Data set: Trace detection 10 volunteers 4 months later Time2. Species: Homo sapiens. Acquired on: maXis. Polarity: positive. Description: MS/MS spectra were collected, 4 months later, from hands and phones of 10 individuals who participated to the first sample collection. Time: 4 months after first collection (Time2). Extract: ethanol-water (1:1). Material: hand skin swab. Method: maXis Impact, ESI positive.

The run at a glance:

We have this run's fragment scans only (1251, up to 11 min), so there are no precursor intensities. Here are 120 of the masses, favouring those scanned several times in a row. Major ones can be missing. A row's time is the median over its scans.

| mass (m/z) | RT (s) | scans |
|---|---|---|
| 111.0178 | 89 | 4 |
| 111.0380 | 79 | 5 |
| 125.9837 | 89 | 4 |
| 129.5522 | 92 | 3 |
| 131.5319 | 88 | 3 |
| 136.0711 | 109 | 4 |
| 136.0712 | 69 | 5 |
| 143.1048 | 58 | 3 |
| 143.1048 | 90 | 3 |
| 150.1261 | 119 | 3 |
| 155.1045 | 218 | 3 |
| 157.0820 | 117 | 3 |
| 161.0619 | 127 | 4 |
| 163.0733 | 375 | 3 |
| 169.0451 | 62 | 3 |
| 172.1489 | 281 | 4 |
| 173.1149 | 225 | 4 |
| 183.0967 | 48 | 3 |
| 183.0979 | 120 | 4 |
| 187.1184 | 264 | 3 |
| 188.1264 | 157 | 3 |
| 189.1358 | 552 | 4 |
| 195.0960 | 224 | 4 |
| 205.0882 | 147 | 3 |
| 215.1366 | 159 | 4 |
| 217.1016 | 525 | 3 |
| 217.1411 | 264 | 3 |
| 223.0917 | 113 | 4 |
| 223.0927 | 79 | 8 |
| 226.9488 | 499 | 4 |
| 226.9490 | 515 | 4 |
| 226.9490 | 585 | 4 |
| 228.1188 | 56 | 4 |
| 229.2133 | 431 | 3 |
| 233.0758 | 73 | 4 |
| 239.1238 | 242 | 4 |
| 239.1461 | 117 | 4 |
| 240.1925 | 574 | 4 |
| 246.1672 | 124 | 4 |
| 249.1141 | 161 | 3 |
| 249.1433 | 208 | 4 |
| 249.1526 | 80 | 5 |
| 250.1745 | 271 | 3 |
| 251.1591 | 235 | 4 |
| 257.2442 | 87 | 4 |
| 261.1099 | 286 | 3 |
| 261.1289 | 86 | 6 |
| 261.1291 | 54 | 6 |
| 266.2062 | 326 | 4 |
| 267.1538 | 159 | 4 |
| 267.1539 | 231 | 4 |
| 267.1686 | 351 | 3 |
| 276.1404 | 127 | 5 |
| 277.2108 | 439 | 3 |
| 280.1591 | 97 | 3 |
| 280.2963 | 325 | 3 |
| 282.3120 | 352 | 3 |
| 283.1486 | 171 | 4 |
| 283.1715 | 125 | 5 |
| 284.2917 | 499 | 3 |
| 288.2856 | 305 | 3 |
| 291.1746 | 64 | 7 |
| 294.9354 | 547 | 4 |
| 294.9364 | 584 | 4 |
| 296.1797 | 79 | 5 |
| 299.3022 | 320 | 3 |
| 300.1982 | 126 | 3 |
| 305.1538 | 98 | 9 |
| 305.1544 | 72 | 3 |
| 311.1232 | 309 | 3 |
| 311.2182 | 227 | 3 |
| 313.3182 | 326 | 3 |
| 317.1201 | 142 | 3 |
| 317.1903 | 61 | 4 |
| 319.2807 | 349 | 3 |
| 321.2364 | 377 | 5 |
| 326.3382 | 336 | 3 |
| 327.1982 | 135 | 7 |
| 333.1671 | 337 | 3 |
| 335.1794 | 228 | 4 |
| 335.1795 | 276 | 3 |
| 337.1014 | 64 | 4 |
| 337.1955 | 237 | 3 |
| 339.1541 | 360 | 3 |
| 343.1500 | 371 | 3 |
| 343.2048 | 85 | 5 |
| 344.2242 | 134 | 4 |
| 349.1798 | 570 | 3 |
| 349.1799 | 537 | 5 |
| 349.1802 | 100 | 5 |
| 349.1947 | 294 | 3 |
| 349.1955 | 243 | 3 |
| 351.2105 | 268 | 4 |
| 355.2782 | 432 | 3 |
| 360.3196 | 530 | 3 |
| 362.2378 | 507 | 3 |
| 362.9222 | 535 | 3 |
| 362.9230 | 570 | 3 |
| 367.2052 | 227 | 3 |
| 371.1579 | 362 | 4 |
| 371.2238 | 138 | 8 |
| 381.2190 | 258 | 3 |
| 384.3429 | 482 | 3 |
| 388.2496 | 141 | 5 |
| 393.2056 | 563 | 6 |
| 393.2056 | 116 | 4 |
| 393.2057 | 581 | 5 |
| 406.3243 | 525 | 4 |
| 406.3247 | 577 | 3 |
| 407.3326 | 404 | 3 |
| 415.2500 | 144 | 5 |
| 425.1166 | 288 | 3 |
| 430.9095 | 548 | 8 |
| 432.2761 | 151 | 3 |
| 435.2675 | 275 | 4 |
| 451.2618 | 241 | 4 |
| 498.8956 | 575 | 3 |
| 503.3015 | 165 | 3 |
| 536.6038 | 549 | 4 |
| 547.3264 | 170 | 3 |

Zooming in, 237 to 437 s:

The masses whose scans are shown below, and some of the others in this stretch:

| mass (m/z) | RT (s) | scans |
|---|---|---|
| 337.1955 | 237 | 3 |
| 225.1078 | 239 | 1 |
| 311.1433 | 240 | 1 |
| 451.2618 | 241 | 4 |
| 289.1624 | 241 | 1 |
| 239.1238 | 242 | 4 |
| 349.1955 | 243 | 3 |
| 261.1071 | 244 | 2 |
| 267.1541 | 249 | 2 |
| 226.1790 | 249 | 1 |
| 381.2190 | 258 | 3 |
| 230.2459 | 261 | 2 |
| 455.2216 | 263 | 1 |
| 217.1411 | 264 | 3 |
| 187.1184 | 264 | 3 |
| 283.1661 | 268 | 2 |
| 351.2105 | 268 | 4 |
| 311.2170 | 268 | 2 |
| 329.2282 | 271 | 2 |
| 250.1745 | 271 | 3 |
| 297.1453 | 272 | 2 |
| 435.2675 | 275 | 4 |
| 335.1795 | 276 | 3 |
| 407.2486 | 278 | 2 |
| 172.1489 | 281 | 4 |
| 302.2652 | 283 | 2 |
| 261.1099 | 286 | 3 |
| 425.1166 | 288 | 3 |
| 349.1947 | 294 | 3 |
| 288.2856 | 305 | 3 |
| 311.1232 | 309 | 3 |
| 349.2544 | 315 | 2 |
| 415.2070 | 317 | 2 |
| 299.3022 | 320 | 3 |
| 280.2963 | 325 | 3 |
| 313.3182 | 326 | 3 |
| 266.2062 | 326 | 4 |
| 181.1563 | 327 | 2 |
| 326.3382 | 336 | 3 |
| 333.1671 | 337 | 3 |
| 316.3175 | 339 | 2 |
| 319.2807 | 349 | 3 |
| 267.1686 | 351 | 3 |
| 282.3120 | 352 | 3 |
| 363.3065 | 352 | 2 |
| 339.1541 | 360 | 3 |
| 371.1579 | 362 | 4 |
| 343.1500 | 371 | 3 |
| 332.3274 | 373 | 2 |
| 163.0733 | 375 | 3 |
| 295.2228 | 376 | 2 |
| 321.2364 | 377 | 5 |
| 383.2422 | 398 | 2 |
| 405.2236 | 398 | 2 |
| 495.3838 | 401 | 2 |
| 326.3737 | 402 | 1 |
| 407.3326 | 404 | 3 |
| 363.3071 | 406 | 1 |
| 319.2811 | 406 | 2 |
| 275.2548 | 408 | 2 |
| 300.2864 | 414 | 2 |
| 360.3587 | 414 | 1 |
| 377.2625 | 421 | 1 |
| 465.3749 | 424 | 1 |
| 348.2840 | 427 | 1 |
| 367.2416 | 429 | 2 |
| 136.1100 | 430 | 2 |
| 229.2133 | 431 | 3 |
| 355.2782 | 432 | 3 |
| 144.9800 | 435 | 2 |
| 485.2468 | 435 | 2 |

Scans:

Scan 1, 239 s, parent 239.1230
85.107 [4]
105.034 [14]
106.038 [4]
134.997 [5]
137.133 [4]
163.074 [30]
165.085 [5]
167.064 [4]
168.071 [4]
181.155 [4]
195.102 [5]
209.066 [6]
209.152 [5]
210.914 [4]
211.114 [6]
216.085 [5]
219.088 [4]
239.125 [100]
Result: Best ion formula, uncertain: C11H20NaO4+. Another ion of the same compound would help confirm this.

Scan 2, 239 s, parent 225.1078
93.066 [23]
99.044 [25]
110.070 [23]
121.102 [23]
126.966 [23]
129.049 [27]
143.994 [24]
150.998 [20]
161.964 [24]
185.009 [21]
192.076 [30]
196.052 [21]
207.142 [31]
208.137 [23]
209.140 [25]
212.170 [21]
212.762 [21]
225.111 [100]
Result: Best ion formula, uncertain: C10H18NaO4+. Another ion of the same compound would help confirm this. Some main peaks are unassigned, so the spectrum may be mixed.

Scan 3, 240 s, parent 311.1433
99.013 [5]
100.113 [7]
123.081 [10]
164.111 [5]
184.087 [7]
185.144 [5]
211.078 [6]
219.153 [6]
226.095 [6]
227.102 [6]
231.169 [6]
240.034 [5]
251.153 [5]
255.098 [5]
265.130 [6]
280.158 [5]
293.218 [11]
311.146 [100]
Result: Best ion formula, uncertain: C14H24NaO6+. Another ion of the same compound would help confirm this.

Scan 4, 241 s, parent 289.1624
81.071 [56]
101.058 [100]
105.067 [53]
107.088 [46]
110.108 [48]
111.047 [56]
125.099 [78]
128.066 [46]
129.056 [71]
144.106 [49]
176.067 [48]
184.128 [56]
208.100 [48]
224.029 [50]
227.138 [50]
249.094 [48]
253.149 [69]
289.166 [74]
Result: The ion is C14H25O6+. This scan alone may not settle the call. Some main peaks are unassigned, so the spectrum may be mixed.

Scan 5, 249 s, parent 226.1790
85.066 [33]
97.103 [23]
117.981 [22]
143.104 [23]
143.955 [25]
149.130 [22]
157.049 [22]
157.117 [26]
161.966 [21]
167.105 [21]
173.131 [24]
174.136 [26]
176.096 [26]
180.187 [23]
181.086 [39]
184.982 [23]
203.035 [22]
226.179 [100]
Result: Best ion formula, uncertain: C13H24NO2+. Some main peaks are unassigned, so the spectrum may be mixed.

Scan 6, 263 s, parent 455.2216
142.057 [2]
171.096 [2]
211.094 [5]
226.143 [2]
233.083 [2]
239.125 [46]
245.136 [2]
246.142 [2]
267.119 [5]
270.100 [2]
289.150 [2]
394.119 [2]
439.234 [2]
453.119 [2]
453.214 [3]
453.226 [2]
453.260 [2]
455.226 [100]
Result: Best ion formula, uncertain: C21H36NaO9+.
Peak formulas, by exact mass:
- m/z 211.094 C9H16NaO4+
- m/z 233.083 C13H13O4+
- m/z 455.226 C21H36NaO9+ (precursor)

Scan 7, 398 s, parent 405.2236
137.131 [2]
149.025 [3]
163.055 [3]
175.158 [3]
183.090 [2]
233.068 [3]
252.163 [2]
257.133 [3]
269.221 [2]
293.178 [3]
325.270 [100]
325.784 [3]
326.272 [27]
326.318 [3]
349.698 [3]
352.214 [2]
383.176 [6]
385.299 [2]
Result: Ion C18H38NaO6S+, likely [M+Na]+ of C18H38O6S; structure open. Another ion of the same compound would help confirm this.
Peak formulas, by exact mass:
- m/z 325.270 C18H38NaO3+

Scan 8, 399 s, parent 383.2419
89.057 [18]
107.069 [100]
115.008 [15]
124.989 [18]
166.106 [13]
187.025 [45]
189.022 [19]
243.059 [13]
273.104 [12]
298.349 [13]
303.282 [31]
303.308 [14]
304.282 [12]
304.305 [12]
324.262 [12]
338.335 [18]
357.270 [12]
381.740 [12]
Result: Elutes with scan 7, and together they fit one molecule, C18H38O6S, as [M+Na]+ there and [M+H]+ here. So this ion is probably C18H39O6S+.

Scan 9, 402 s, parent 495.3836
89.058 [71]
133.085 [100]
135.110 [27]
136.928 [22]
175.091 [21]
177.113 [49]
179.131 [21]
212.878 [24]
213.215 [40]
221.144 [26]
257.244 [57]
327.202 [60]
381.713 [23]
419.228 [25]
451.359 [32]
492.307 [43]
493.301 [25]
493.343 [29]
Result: Best ion formula, uncertain: C26H55O8+. This scan alone may not settle the call.

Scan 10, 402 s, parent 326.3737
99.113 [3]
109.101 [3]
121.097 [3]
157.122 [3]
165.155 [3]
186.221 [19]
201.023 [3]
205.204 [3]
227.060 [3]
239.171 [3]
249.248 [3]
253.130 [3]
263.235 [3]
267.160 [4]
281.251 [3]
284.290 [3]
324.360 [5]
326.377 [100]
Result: Best ion formula, uncertain: C22H48N+. This scan alone may not settle the call.

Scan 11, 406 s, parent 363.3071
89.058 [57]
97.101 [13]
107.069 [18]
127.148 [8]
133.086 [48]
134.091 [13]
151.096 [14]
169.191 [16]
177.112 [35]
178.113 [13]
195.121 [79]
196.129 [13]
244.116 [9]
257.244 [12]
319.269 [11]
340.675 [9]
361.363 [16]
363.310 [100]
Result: Best ion formula, uncertain: C20H43O5+. Class: Organooxygen compounds. May be an in-source fragment.
Peak formulas, by exact mass:
- m/z 97.101 C7H13+
- m/z 107.069 C4H11O3+
- m/z 127.148 C9H19+
- m/z 151.096 C6H15O4+
- m/z 195.121 C8H19O5+
- m/z 257.244 C16H33O2+
- m/z 363.310 C20H43O5+ (precursor)

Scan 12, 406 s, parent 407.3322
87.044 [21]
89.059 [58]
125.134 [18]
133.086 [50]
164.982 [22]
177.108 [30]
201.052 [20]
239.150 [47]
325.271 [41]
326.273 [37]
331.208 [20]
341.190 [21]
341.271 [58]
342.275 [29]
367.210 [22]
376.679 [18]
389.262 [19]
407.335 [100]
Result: The ion is C22H47O6+. This scan alone may not settle the call. Some main peaks are unassigned, so the spectrum may be mixed.

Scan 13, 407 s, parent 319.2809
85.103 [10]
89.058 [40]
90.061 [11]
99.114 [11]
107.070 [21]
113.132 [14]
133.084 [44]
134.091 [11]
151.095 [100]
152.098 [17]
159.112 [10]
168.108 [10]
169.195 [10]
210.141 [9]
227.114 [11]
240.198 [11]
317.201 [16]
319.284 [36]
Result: [M+H]+ of C18H38O4; a weak lead is Triethylene Glycol Monododecyl Ether, CCCCCCCCCCCCOCCOCCOCCO or something close to it. This scan alone may not settle the call.
Peak formulas, by exact mass:
- m/z 107.070 C4H11O3+
- m/z 113.132 C8H17+
- m/z 151.095 C6H15O4+
- m/z 169.195 C12H25+
- m/z 319.284 C18H39O4+ (precursor)
Candidates for C18H38O4 [M+H]+, with the chance of each:
- 0.15 Triethylene Glycol Monododecyl Ether, CCCCCCCCCCCCOCCOCCOCCO
- 0.85 something else

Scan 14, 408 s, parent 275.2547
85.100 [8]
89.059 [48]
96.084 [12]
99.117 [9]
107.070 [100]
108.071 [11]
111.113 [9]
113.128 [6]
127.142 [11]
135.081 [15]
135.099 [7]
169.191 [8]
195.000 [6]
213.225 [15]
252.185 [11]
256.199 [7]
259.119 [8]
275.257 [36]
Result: Likely 2-(2-dodecoxyethoxy)ethanol, CCCCCCCCCCCCOCCOCCO or a close isomer (C16H34O3, [M+H]+). Class: Organooxygen compounds. This scan alone may not settle the call.
Peak formulas, by exact mass:
- m/z 85.100 C6H13+
- m/z 99.117 C7H15+
- m/z 107.070 C4H11O3+
- m/z 275.257 C16H35O3+ (precursor)

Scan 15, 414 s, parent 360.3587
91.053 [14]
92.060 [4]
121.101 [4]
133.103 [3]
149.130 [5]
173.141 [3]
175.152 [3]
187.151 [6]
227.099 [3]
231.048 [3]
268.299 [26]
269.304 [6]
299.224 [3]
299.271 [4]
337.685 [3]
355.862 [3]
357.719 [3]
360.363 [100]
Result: Best ion formula, uncertain: C25H46N+. This scan alone may not settle the call.

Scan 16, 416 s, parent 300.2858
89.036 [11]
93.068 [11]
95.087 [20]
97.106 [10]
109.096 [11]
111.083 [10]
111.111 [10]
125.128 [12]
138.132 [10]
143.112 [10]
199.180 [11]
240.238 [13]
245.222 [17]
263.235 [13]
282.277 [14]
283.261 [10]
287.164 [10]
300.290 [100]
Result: The ion is C18H38NO2+. This scan alone may not settle the call.

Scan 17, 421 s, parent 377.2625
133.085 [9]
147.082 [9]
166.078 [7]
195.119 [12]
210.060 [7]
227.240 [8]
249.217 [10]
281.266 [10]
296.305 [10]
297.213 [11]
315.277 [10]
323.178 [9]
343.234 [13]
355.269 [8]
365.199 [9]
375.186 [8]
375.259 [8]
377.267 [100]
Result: Best ion formula, uncertain: C21H38NaO4+. Another ion of the same compound would help confirm this.

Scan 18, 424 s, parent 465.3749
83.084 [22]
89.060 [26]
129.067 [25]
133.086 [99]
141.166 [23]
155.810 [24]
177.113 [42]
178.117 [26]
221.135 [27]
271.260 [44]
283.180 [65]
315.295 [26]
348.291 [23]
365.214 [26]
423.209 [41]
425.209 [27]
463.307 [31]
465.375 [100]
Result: The ion is C25H53O7+. This scan alone may not settle the call. Some main peaks are unassigned, so the spectrum may be mixed.

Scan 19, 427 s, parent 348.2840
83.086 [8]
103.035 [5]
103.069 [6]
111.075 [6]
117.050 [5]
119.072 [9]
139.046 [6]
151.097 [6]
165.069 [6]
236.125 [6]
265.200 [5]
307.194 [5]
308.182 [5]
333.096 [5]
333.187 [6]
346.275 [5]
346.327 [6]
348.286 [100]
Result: Best ion formula, uncertain: C22H38NO2+. This scan alone may not settle the call.

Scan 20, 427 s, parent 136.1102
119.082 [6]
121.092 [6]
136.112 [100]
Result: The ion is C9H14N+. This scan alone may not settle the call.

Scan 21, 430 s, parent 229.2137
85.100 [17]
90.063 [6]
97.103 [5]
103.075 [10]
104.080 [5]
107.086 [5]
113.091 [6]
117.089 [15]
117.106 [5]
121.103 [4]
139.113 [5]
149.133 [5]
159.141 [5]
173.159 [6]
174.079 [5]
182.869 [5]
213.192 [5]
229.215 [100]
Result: Best ion formula, uncertain: C14H29O2+. This scan alone may not settle the call.

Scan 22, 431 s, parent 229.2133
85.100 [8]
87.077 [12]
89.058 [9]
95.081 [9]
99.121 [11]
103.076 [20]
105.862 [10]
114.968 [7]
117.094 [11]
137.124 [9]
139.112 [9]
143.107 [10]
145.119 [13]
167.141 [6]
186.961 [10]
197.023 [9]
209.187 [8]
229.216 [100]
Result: Best ion formula, uncertain: C14H29O2+. This scan alone may not settle the call.

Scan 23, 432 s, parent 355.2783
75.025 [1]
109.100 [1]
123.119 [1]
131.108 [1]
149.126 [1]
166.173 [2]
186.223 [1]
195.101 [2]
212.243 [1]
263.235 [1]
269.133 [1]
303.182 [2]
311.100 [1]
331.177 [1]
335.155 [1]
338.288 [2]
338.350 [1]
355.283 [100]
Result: Best ion formula, uncertain: C19H40NaO4+. Another ion of the same compound would help confirm this.

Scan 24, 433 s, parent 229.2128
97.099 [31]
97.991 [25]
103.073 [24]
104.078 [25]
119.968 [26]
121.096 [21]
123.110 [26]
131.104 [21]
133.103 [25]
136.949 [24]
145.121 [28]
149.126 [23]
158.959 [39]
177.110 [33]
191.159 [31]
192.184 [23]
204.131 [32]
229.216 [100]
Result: Best ion formula, uncertain: C14H29O2+. This scan alone may not settle the call. Some main peaks are unassigned, so the spectrum may be mixed.

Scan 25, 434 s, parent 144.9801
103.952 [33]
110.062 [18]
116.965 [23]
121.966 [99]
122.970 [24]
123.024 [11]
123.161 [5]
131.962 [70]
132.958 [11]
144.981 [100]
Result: Reads as inorganic or metal-containing ion.

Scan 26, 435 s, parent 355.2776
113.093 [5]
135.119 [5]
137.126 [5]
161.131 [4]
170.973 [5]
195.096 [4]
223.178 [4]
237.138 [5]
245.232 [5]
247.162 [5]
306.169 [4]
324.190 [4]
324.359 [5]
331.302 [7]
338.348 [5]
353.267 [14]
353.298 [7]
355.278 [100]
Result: Best ion formula, uncertain: C19H40NaO4+. Another ion of the same compound would help confirm this.

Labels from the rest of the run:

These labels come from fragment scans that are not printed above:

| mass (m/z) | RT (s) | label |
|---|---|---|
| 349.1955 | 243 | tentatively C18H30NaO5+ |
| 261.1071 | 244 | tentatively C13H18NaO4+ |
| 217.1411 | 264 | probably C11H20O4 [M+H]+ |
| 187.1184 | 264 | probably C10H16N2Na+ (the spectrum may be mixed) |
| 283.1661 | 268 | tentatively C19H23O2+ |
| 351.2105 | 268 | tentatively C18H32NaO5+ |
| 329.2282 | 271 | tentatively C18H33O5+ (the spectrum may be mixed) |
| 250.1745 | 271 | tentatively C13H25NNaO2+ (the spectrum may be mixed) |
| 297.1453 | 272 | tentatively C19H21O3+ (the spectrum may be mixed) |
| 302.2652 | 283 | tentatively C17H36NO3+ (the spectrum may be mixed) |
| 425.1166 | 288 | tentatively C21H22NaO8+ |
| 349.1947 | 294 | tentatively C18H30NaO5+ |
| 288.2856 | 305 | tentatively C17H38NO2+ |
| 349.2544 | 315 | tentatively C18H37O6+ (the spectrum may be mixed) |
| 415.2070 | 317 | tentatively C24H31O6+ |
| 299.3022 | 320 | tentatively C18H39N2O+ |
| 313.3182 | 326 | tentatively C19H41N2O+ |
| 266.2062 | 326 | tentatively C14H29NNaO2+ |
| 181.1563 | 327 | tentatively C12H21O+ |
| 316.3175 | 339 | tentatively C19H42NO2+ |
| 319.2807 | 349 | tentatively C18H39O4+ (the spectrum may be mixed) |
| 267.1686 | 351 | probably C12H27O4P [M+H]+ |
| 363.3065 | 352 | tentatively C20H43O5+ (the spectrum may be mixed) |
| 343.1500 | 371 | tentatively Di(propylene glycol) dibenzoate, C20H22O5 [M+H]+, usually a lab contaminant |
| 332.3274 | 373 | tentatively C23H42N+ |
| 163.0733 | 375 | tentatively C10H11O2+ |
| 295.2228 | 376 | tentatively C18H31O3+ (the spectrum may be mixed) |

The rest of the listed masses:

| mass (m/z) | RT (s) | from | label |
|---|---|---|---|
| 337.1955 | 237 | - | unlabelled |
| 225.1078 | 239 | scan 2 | tentatively C10H18NaO4+ (the spectrum may be mixed) |
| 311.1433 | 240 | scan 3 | tentatively C14H24NaO6+ |
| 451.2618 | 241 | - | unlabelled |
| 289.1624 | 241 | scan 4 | probably C14H25O6+ (the spectrum may be mixed) |
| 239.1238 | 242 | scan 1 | tentatively C11H20NaO4+ |
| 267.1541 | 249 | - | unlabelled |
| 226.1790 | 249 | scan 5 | tentatively C13H24NO2+ (the spectrum may be mixed) |
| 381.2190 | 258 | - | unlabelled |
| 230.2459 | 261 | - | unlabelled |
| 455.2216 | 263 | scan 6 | tentatively C21H36NaO9+ |
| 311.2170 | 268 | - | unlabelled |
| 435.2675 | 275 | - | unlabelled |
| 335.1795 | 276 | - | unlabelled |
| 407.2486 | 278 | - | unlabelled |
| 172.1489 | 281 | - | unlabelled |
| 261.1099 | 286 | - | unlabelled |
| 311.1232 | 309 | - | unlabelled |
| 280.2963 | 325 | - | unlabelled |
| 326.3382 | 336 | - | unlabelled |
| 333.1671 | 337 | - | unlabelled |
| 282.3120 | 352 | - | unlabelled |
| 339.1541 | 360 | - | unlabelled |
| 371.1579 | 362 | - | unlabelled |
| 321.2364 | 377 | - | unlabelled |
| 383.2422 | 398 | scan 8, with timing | probably [M+H]+ of the molecule that gives 405.2236 (C18H38O6S) |
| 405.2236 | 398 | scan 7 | probably C18H38O6S [M+Na]+ |
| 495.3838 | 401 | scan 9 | tentatively C26H55O8+ |
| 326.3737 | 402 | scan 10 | tentatively C22H48N+ |
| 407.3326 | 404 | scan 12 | probably C22H47O6+ (the spectrum may be mixed) |
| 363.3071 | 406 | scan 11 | tentatively C20H43O5+ |
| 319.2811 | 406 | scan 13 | tentatively Triethylene Glycol Monododecyl Ether or an isomer, C18H38O4 [M+H]+, usually a lab contaminant |
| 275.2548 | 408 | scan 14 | likely 2-(2-dodecoxyethoxy)ethanol or an isomer, C16H34O3 [M+H]+, usually a lab contaminant |
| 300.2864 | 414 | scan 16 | probably C18H38NO2+ |
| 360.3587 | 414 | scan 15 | tentatively C25H46N+ |
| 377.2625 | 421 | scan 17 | tentatively C21H38NaO4+ |
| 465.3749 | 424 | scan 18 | probably C25H53O7+ (the spectrum may be mixed) |
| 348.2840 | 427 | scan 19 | tentatively C22H38NO2+ |
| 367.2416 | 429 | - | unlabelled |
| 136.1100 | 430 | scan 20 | probably C9H14N+ |
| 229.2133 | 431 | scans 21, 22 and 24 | tentatively C14H29O2+ |
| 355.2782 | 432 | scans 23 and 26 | tentatively C19H40NaO4+ |
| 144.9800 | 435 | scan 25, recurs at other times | probably an inorganic or metal-containing ion (perhaps background, or a peak's tail) |
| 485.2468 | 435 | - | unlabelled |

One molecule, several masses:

- At 398 s, 2 masses probably come from one molecule, C18H38O6S: 405.2236 [M+Na]+ and 383.2422 [M+H]+.